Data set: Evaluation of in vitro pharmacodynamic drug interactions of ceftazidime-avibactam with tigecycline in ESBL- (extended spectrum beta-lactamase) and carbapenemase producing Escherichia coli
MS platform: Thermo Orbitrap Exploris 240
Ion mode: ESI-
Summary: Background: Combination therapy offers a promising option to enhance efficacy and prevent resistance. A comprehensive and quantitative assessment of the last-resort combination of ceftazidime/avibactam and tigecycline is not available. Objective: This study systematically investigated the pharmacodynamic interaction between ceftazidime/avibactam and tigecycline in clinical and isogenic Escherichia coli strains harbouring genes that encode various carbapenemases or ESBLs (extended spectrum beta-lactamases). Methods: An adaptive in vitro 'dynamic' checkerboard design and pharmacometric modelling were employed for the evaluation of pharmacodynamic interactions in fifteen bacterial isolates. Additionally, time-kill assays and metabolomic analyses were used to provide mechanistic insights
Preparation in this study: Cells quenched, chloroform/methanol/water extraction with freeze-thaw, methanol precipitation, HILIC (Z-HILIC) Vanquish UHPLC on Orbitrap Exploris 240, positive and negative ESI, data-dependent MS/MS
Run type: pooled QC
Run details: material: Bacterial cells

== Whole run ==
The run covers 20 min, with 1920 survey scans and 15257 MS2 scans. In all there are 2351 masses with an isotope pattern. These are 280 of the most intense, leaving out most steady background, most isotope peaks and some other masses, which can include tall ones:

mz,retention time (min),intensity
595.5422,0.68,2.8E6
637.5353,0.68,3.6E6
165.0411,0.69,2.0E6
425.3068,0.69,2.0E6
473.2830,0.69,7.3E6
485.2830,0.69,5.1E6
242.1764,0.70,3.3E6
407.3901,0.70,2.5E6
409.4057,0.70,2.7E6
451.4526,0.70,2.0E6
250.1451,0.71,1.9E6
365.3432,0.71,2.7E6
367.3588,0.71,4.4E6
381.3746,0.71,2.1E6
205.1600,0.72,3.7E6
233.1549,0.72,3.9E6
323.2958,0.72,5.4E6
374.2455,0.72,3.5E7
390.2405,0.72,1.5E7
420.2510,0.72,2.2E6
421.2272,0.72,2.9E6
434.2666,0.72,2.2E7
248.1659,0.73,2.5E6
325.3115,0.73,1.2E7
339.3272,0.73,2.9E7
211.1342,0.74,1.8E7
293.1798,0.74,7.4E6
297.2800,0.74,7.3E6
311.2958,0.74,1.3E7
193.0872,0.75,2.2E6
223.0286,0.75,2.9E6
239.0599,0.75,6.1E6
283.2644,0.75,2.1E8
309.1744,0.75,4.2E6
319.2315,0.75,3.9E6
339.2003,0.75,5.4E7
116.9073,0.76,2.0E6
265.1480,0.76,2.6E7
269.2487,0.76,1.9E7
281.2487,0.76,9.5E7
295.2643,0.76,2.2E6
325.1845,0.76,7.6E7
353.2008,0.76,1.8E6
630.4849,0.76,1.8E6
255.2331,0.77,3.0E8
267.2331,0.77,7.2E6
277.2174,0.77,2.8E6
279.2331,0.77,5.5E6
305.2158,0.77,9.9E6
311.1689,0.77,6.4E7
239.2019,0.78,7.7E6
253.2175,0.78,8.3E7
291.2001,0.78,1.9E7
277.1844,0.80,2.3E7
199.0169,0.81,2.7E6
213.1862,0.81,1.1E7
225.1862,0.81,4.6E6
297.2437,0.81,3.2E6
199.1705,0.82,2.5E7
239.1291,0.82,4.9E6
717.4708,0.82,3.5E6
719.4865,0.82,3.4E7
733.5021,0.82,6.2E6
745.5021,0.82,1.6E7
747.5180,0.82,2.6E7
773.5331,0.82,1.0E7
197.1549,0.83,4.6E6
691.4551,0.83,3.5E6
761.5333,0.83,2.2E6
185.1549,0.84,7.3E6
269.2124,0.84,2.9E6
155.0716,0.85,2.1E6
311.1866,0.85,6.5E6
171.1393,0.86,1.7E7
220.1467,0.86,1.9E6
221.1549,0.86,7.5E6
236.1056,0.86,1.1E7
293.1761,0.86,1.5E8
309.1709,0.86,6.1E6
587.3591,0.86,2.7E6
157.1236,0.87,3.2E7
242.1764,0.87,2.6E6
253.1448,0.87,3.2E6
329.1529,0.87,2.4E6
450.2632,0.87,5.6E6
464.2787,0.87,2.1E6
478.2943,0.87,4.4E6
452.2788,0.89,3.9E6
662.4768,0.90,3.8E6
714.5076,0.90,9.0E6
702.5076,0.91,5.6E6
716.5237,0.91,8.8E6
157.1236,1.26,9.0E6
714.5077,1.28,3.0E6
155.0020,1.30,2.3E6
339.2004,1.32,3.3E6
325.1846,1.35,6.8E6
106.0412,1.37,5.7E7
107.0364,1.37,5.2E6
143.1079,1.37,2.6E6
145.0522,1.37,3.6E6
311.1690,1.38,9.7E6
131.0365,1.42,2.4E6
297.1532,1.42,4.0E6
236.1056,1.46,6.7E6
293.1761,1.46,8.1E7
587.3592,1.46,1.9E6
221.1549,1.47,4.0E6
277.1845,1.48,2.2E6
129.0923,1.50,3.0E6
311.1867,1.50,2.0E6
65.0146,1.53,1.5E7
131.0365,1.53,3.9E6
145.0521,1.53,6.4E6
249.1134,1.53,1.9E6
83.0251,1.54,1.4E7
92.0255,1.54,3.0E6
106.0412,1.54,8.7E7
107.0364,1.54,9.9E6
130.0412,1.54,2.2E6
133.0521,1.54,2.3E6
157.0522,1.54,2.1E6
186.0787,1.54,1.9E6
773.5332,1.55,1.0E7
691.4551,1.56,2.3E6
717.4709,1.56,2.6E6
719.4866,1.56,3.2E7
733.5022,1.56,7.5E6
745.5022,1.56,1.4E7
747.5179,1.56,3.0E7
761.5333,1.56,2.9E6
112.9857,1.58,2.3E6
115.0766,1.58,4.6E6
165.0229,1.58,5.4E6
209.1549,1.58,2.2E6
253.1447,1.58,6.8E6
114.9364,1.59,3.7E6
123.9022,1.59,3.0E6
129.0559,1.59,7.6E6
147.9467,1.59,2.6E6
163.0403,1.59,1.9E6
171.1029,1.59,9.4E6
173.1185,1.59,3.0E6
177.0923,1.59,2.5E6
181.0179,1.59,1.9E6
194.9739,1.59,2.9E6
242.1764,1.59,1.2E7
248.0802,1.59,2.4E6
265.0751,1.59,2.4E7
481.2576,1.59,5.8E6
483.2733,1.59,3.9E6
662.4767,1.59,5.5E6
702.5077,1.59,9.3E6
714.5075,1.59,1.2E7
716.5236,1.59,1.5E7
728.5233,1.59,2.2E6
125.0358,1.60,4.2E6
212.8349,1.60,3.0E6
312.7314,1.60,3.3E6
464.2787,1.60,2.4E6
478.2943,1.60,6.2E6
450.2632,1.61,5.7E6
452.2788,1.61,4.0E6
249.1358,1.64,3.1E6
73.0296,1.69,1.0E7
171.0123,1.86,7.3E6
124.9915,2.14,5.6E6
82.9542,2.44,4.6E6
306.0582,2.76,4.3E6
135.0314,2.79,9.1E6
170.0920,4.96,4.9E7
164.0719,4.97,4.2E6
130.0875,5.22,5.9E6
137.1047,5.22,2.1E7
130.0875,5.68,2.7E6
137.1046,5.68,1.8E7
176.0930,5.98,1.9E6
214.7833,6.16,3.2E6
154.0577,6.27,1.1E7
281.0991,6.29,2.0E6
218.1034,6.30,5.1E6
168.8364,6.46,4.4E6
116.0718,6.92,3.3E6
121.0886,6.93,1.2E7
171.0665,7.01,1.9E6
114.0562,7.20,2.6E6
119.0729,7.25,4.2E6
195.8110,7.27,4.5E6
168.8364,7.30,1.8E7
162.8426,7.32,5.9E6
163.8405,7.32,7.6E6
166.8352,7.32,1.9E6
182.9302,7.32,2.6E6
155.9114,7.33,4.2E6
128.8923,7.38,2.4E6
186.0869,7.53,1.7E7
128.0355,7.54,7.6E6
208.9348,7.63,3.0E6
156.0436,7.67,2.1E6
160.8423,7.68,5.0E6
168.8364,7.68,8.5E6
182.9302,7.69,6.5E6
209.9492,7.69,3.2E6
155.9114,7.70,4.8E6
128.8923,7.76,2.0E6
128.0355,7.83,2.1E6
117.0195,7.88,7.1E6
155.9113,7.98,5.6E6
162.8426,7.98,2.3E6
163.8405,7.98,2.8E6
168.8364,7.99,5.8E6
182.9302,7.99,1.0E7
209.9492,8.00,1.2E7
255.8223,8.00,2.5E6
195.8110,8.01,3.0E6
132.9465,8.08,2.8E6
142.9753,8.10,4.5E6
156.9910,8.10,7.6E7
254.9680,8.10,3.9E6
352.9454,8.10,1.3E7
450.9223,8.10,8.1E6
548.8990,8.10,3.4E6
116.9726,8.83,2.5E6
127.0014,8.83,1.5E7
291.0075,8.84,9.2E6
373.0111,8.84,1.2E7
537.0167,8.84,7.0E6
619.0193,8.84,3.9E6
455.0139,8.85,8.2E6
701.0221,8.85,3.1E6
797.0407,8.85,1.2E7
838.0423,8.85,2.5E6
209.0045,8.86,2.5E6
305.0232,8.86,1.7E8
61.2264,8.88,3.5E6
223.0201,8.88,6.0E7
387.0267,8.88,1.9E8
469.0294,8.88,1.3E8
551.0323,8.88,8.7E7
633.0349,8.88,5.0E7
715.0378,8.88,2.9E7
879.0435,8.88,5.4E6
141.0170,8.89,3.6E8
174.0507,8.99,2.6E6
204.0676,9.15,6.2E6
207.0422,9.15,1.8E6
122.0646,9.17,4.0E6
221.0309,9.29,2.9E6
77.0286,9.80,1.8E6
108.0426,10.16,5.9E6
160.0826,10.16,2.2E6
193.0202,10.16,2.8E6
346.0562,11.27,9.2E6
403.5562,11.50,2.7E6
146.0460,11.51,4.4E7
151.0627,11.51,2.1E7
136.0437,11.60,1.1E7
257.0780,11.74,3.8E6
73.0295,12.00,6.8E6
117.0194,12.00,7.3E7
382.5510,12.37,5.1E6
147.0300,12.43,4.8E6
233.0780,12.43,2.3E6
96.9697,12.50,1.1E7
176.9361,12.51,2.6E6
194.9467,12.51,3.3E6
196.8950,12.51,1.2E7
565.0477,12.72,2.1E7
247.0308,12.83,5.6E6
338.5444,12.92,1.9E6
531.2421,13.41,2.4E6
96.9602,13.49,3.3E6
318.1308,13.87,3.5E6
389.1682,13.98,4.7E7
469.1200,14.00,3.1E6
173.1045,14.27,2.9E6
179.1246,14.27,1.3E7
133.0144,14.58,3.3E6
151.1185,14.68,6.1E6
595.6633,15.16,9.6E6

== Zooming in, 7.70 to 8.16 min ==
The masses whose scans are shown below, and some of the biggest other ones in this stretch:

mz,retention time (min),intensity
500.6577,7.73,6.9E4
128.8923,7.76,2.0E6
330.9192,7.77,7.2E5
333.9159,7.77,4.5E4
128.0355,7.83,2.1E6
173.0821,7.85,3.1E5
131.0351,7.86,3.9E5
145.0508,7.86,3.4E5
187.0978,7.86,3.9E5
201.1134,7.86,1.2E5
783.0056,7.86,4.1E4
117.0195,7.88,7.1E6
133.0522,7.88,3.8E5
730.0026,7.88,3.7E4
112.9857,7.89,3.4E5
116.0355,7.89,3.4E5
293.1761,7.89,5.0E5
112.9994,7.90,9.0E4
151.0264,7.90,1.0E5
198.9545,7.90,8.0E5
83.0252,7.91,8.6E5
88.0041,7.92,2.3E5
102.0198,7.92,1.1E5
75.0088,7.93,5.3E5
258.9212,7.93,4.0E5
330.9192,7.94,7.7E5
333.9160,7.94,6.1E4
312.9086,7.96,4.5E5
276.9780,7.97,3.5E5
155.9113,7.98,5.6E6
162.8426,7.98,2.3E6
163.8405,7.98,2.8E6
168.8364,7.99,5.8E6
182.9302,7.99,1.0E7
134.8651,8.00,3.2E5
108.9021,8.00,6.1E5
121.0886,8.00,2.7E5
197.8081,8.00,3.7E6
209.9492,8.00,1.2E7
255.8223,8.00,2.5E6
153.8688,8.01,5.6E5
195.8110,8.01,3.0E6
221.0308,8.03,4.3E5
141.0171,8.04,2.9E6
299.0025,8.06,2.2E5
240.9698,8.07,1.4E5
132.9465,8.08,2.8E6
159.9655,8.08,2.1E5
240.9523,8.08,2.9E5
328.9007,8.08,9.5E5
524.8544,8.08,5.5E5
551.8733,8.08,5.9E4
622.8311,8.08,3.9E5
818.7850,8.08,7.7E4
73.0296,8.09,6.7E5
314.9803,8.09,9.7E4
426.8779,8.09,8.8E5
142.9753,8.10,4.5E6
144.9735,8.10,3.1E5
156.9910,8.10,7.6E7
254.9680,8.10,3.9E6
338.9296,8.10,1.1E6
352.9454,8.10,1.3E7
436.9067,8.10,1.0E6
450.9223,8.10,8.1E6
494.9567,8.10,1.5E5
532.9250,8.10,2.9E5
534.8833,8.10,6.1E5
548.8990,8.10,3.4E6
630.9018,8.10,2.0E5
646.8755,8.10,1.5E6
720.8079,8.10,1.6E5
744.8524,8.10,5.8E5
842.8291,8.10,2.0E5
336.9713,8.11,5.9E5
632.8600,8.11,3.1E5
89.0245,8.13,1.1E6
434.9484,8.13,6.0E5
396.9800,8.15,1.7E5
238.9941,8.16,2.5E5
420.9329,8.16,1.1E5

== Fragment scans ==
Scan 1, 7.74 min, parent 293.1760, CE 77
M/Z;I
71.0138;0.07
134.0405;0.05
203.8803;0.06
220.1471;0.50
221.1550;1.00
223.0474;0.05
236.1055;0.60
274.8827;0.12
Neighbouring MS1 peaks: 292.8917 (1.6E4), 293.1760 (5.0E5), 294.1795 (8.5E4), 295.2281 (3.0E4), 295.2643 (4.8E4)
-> Assigned ions: 221.1550 C14H21O2-, 71.0138 C3H3O2-. Level 4: C17H25O4-.

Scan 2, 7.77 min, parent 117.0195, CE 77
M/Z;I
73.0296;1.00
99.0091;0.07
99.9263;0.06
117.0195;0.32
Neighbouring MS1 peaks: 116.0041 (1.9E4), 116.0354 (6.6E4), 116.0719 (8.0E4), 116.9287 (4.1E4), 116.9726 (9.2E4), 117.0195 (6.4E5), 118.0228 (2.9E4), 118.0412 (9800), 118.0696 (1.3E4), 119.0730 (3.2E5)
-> Fragment formulas: 99.0091 C4H3O3-, 73.0296 C3H5O2-. Likely formula C4H6O4 ([M-H]-, ion C4H5O4-).
Candidates for C4H6O4 [M-H]-, with the chance of each:
- Succinic acid, O=C(O)CCC(=O)O, p=37%
- not listed, p=63%

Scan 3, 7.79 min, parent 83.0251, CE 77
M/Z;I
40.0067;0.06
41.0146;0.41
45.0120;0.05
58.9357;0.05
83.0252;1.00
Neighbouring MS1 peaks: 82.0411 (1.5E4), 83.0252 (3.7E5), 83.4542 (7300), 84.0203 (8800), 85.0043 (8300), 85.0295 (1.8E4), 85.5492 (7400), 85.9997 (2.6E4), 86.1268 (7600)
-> Ion formula C3H3N2O-; adduct and structure open.

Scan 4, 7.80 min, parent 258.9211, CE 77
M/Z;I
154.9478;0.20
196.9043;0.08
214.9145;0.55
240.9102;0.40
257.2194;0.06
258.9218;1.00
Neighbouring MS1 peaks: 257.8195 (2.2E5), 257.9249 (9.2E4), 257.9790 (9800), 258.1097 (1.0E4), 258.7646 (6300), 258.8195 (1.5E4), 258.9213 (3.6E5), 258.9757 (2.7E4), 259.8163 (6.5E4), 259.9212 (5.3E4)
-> Reads as inorganic or metal-containing ion.

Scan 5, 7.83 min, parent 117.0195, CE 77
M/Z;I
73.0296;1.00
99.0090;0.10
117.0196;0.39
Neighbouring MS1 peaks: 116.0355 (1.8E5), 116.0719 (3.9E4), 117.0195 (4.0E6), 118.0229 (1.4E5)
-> Precursor loses CO2 to 73.0296. Peaks explained: 99.0090 C4H3O3-, 73.0296 C3H5O2-. [M-H]- of C4H6O4; a weak lead is Succinic acid, O=C(O)CCC(=O)O or something close to it.
Candidates for C4H6O4 [M-H]-, with the chance of each:
- Succinic acid, O=C(O)CCC(=O)O, p=47%
- not listed, p=53%

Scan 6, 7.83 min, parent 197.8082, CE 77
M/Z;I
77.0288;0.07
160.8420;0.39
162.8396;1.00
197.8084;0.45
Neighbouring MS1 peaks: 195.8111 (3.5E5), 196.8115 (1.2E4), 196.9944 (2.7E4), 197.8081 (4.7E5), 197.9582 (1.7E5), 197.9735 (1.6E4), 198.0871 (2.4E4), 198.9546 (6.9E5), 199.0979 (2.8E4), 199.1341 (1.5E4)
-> Reads as inorganic or metal-containing ion. A better scan would help confirm this.

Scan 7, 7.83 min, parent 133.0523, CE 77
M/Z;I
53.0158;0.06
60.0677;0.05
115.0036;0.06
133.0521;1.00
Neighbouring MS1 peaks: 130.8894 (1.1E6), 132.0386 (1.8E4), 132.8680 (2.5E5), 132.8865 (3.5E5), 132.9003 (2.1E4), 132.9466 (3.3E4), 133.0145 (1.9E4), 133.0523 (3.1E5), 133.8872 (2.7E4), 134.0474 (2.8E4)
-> Ion formula probably C6H5N4-. The spectrum may be mixed.

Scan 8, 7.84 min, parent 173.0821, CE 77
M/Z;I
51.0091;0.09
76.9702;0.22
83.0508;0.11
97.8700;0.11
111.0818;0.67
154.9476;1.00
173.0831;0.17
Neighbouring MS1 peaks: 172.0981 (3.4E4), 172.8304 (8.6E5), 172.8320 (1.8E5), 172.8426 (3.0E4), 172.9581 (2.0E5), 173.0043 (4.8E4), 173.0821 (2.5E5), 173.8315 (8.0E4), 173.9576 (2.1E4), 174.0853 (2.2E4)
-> Fragment formulas: 111.0818 C7H11O-, 83.0508 C5H7O-. Likely formula C8H14O4 ([M-H]-, ion C8H13O4-). The spectrum may be mixed.

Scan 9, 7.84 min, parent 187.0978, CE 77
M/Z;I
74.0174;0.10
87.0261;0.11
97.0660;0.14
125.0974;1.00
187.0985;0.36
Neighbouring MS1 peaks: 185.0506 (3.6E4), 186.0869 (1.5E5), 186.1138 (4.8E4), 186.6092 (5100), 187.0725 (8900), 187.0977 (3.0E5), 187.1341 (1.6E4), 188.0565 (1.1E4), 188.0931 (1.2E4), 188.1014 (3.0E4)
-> Peaks explained: 125.0974 C8H13O-, 97.0660 C6H9O-. Tentatively Azelaic acid, O=C(O)CCCCCCCC(=O)O (C9H16O4, [M-H]-).
Candidates for C9H16O4 [M-H]-, with the chance of each:
- Azelaic acid, O=C(O)CCCCCCCC(=O)O, p=53%
- not listed, p=47%

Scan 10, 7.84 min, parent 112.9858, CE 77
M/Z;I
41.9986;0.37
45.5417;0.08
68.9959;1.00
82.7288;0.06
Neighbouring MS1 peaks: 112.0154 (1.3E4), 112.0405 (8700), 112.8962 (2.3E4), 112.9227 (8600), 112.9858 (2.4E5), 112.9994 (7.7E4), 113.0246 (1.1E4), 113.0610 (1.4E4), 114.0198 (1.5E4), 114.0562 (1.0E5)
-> Precursor loses CO2 to 68.9959. Tentatively Trifluoroacetic acid, O=C(O)C(F)(F)F (C2HF3O2, [M-H]-). Likely class: Carboxylic acids and derivatives.
Candidates for C2HF3O2 [M-H]-, with the chance of each:
- Trifluoroacetic acid, O=C(O)C(F)(F)F, p=63%
- not listed, p=37%

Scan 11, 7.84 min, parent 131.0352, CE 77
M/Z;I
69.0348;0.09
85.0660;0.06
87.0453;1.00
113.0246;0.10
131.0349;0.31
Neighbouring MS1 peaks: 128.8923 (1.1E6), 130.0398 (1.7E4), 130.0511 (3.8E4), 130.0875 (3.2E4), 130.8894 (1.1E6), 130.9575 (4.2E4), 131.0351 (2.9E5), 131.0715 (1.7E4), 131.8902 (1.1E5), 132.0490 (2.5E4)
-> Precursor loses CO2 to 87.0453. Tentatively Glutaric acid, O=C(O)CCCC(=O)O (C5H8O4, [M-H]-). The spectrum may be mixed.
Candidates for C5H8O4 [M-H]-, with the chance of each:
- Glutaric acid, O=C(O)CCCC(=O)O, p=53%
- Methylsuccinic acid, CC(CC(=O)O)C(=O)O, p=4%
- 2-hydroxy-2-methyl-3-oxobutanoic acid, CC(=O)C(C)(O)C(=O)O, p=3%
- not listed, p=40%

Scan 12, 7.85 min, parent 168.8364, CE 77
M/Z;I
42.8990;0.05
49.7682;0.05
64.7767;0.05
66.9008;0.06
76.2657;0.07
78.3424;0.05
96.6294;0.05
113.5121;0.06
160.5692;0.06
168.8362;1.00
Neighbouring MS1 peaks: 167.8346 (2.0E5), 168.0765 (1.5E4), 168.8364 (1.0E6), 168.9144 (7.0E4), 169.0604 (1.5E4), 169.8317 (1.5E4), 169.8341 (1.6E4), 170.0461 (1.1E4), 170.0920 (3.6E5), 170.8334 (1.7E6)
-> Reads as inorganic or metal-containing ion. A better scan would help confirm this.

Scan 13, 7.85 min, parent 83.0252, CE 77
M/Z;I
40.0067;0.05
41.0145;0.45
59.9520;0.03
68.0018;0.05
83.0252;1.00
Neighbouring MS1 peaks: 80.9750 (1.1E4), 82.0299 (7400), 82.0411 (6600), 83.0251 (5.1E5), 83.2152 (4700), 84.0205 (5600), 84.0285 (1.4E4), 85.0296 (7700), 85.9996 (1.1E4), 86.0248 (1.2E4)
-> Likely formula C3H4N2O ([M-H]-, ion C3H3N2O-).
Candidates for C3H4N2O [M-H]-, with the chance of each:
- N-cyanoacetamide, CC(=O)NC#N, p=43%
- not listed, p=57%

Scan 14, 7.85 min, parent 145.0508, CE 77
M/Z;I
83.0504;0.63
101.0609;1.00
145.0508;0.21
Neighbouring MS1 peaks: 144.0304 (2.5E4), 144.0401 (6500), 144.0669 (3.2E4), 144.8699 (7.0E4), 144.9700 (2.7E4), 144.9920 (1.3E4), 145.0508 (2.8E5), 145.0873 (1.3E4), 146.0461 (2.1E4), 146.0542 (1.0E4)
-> Fragment formulas: 101.0609 C5H9O2-, 83.0504 C5H7O-. Ion formula C6H9O4-; adduct and structure open.

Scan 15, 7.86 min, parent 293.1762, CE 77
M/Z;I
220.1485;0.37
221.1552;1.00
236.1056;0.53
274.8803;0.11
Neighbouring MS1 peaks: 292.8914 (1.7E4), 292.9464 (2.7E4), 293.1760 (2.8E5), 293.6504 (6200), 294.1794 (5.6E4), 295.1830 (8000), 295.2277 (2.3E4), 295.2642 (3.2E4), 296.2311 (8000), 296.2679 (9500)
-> Likely formula C17H26O4 ([M-H]-, ion C17H25O4-).
Candidates for C17H26O4 [M-H]-, with the chance of each:
- CC(C)(C)C1=CC(O)(CCC(=O)O)C=C(C(C)(C)C)C1=O, p=36%
- CCOC(=O)C1=CC(O)(C(C)(C)C)C(=O)C(C(C)(C)C)=C1, p=4%
- (3,5-ditert-butyl-4-hydroxyphenyl) 3-hydroxypropanoate, CC(C)(C)c1cc(OC(=O)CCO)cc(C(C)(C)C)c1O, p=4%
- not listed, p=56%

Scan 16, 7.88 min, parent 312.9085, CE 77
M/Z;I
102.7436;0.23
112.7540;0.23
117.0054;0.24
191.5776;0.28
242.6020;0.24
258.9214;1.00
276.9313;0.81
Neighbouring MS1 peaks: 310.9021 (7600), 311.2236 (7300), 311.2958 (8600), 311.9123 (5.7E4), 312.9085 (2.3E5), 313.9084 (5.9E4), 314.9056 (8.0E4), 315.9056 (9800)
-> Reads as inorganic or metal-containing ion. A better scan would help confirm this.

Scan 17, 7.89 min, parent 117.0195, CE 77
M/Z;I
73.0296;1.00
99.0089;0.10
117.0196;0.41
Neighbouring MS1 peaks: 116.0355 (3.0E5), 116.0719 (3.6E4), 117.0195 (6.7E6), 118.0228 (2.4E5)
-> Precursor loses H2O to 99.0089, CO2 to 73.0296. Peaks explained: 99.0089 C4H3O3-, 73.0296 C3H5O2-. Tentatively Succinic acid, O=C(O)CCC(=O)O (C4H6O4, [M-H]-).
Candidates for C4H6O4 [M-H]-, with the chance of each:
- Succinic acid, O=C(O)CCC(=O)O, p=50%
- not listed, p=50%

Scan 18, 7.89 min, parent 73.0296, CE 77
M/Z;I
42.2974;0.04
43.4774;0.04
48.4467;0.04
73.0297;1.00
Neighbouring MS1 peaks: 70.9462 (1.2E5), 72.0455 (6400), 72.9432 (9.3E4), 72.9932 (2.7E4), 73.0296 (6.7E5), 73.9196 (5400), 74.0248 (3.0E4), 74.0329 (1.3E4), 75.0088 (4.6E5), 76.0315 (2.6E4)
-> Ion formula probably C3H5O2-. A better scan would help confirm this.

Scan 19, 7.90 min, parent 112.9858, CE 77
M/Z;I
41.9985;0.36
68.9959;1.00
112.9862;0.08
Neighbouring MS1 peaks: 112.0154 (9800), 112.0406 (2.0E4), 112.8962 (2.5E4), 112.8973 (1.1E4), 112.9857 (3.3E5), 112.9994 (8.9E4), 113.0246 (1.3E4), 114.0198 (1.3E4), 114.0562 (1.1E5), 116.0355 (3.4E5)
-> Precursor loses CO2 to 68.9959. Tentatively Trifluoroacetic acid, O=C(O)C(F)(F)F (C2HF3O2, [M-H]-). Likely class: Carboxylic acids and derivatives.
Candidates for C2HF3O2 [M-H]-, with the chance of each:
- Trifluoroacetic acid, O=C(O)C(F)(F)F, p=63%
- not listed, p=37%

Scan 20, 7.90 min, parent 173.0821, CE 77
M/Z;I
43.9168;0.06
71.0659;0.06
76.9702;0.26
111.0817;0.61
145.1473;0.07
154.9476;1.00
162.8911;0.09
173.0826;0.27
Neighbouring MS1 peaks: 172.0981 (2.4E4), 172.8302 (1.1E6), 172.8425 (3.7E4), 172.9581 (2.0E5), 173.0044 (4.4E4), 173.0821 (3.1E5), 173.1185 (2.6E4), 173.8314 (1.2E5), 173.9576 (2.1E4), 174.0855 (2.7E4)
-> Likely formula C8H14O4 ([M-H]-, ion C8H13O4-). The spectrum may be mixed.

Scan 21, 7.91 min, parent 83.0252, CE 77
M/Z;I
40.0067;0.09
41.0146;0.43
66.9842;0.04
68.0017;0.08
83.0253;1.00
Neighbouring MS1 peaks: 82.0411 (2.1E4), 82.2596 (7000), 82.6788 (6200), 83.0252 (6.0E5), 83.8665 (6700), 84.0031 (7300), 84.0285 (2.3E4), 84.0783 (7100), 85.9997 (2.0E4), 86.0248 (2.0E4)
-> Likely formula C3H4N2O ([M-H]-, ion C3H3N2O-).
Candidates for C3H4N2O [M-H]-, with the chance of each:
- N-cyanoacetamide, CC(=O)NC#N, p=43%
- not listed, p=57%

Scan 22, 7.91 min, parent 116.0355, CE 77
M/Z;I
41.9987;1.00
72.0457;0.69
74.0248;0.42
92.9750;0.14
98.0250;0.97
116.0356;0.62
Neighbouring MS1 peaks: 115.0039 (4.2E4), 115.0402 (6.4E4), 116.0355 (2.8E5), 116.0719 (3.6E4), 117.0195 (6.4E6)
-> Assigned product ions: 98.0250 C4H4NO2-, 74.0248 C2H4NO2-, 72.0457 C3H6NO-, 41.9987 CNO-. Ion formula C4H6NO3-; adduct and structure open.

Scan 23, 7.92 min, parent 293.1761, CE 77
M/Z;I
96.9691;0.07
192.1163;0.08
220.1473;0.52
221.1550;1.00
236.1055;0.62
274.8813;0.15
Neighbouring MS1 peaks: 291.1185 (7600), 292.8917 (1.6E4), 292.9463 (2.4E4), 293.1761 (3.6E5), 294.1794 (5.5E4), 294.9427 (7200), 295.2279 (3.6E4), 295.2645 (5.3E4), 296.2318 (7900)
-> The ion is best explained as C17H25O4-.

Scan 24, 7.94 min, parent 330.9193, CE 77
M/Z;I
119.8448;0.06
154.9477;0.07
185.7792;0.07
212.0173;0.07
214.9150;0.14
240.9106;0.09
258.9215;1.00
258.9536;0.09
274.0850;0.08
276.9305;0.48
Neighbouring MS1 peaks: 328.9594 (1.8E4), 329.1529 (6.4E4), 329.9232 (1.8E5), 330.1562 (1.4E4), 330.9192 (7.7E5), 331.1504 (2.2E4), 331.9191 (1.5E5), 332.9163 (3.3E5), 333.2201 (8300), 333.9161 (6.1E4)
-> Reads as inorganic or metal-containing ion.

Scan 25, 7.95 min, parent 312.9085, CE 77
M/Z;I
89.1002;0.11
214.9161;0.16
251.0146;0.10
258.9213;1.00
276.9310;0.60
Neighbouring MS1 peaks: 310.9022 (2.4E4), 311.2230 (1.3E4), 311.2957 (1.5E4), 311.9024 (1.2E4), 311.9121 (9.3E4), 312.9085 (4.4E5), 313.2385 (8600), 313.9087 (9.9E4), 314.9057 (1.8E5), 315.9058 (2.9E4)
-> Reads as silver adduct ion (AgC8H4N3O2S-).

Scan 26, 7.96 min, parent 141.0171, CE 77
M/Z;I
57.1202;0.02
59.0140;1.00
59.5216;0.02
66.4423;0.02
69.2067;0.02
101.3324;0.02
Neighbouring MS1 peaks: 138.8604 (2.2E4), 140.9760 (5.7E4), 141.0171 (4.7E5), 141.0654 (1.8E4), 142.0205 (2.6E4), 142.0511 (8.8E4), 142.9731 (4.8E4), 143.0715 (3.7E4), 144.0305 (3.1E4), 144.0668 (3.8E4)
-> Likely formula C3H6O2 ([M-H+HCOONa]-, ion C4H6NaO4-). Another ion of the same compound would help confirm this.

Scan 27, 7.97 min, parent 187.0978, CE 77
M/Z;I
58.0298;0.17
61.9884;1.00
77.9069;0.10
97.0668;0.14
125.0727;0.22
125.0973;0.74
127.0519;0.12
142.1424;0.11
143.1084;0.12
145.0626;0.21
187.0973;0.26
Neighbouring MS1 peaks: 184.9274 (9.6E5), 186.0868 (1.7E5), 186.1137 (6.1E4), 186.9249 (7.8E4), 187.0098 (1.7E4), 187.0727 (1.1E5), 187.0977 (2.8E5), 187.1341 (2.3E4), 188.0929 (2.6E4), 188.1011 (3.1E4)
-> Precursor loses CO2 to 143.1084. Fragments: 143.1084 C8H15O2-, 125.0973 C8H13O-, 97.0668 C6H9O-. Ion formula probably C9H15O4-. Some main peaks are unassigned, so the spectrum may be mixed.

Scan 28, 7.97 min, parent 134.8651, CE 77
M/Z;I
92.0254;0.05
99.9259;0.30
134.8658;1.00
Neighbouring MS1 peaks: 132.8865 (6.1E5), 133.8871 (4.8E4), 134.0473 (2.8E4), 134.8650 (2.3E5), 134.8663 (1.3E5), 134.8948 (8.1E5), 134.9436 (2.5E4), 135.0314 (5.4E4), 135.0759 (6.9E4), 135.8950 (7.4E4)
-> Reads as inorganic or metal-containing ion. A better scan would help confirm this. The spectrum may be mixed.

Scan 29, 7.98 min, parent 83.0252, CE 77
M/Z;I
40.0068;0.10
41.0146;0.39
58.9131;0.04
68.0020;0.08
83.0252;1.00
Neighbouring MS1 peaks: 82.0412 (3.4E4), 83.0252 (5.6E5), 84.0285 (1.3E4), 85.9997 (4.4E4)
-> Likely formula C3H4N2O ([M-H]-, ion C3H3N2O-).
Candidates for C3H4N2O [M-H]-, with the chance of each:
- N-cyanoacetamide, CC(=O)NC#N, p=43%
- not listed, p=57%

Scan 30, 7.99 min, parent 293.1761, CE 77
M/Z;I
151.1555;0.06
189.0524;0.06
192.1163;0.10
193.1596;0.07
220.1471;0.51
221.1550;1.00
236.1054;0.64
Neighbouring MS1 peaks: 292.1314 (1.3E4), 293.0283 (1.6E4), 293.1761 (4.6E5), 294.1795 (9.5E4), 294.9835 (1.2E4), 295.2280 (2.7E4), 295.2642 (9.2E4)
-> Fragment formulas: 221.1550 C14H21O2-, 193.1596 C13H21O-. The ion is best explained as C17H25O4-.

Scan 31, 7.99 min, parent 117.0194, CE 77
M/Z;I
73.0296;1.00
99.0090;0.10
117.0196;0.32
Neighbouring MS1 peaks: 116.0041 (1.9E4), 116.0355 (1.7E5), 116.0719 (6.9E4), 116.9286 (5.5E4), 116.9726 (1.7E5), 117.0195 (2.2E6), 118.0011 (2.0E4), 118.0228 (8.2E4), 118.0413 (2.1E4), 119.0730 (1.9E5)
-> Assigned ions: 99.0090 C4H3O3-, 73.0296 C3H5O2-. Likely formula C4H6O4 ([M-H]-, ion C4H5O4-).
Candidates for C4H6O4 [M-H]-, with the chance of each:
- Succinic acid, O=C(O)CCC(=O)O, p=36%
- not listed, p=64%

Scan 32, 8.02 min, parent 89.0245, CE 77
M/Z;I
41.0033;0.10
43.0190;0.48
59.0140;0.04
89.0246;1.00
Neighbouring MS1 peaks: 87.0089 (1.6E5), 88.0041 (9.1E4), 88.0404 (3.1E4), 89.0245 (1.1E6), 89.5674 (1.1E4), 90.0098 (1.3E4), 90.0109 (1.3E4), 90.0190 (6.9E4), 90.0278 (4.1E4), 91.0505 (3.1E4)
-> Peaks explained: 59.0140 C2H3O2-, 43.0190 C2H3O-, 41.0033 C2HO-. Ion formula C3H5O3-; adduct and structure open.

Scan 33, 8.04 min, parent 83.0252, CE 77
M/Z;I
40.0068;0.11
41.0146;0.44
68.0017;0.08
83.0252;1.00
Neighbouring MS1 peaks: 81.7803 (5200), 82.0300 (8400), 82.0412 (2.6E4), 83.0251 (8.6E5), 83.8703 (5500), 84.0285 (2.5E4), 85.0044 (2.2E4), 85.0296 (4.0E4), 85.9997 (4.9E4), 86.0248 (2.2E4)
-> Likely formula C3H4N2O ([M-H]-, ion C3H3N2O-).
Candidates for C3H4N2O [M-H]-, with the chance of each:
- N-cyanoacetamide, CC(=O)NC#N, p=43%
- not listed, p=57%

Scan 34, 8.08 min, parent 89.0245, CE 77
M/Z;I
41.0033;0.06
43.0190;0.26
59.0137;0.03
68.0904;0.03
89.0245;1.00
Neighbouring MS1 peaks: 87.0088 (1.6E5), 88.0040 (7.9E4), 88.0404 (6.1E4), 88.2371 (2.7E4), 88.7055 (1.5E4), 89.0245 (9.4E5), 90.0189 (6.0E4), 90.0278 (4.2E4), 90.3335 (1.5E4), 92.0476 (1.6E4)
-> Fragments: 59.0137 C2H3O2-, 43.0190 C2H3O-, 41.0033 C2HO-. Ion formula C3H5O3-; adduct and structure open.

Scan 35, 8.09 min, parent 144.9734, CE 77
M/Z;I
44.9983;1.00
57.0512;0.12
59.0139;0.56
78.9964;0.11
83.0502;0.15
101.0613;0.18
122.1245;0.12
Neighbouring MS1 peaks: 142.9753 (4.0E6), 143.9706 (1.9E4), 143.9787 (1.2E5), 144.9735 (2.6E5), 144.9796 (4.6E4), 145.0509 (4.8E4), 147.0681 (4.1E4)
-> Unknown.

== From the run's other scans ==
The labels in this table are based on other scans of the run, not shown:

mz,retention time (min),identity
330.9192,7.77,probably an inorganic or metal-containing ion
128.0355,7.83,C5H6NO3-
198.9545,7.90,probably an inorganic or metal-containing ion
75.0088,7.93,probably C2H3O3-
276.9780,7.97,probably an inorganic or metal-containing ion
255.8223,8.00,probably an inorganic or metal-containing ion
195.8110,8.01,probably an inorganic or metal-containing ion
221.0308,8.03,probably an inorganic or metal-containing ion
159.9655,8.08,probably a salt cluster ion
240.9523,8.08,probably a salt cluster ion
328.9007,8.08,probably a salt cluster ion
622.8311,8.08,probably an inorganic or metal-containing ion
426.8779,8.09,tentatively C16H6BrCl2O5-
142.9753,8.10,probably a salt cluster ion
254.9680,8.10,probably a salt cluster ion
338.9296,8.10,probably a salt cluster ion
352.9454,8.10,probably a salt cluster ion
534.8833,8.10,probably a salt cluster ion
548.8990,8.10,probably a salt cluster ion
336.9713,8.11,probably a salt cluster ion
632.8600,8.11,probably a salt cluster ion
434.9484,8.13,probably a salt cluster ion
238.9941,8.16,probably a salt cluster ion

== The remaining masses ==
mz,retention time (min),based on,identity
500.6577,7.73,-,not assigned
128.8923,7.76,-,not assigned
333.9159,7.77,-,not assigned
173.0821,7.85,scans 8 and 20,probably C8H14O4 [M-H]- (the spectrum may be mixed)
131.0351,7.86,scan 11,"tentatively Glutaric acid, C5H8O4 [M-H]- (the spectrum may be mixed)"
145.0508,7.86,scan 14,C6H9O4-
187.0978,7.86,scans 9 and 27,"tentatively Azelaic acid, C9H16O4 [M-H]-"
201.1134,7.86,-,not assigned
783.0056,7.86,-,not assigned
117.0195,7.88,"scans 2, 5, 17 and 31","tentatively Succinic acid or an isomer, C4H6O4 [M-H]-"
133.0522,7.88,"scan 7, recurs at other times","tentatively C6H5N4- (the spectrum may be mixed) (perhaps background, or a peak's tail)"
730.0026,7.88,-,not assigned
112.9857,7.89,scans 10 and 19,"tentatively Trifluoroacetic acid, C2HF3O2 [M-H]-, usually a lab contaminant"
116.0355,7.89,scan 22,C4H6NO3-
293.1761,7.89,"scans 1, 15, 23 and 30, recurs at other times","probably C17H26O4 [M-H]- (perhaps background, or a peak's tail)"
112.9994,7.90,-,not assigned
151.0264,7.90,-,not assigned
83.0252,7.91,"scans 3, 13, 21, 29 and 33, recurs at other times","probably C3H4N2O [M-H]- (perhaps background, or a peak's tail)"
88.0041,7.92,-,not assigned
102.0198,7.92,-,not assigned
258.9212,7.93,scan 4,probably an inorganic or metal-containing ion
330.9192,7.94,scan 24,probably an inorganic or metal-containing ion
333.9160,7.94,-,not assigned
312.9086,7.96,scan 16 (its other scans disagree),probably an inorganic or metal-containing ion
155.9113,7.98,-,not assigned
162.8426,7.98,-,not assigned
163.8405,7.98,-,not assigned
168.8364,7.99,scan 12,probably an inorganic or metal-containing ion
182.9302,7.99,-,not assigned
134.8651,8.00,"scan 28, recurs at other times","probably an inorganic or metal-containing ion (perhaps background, or a peak's tail)"
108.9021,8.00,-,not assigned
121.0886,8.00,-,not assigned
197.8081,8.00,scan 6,probably an inorganic or metal-containing ion
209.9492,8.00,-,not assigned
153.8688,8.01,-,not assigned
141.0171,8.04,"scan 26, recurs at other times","probably C3H6O2 [M-H+HCOONa]- (perhaps background, or a peak's tail)"
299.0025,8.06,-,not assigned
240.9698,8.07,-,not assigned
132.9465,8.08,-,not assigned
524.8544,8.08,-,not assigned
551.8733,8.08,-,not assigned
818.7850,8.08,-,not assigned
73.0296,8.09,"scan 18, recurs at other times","tentatively C3H5O2- (perhaps background, or a peak's tail)"
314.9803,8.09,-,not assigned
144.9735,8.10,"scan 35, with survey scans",probably an isotope peak of 142.9753
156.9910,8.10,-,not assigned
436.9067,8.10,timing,probably [M+HCOO]- of the molecule that gives 426.8779 (tentatively C16H6BrClO5)
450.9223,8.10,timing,probably [M+CH3COO]- of the molecule that gives 426.8779 (tentatively C16H6BrClO5)
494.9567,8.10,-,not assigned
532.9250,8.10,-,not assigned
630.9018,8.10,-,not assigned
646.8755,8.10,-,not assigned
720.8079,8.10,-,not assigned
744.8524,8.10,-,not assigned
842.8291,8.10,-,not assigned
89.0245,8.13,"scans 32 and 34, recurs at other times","C3H5O3- (perhaps background, or a peak's tail)"
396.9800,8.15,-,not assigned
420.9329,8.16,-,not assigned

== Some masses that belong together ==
- At 8.09 min, 3 masses probably come from one molecule, C16H6BrClO5: 426.8779 [M+Cl]-, 436.9067 [M+HCOO]- and 450.9223 [M+CH3COO]-.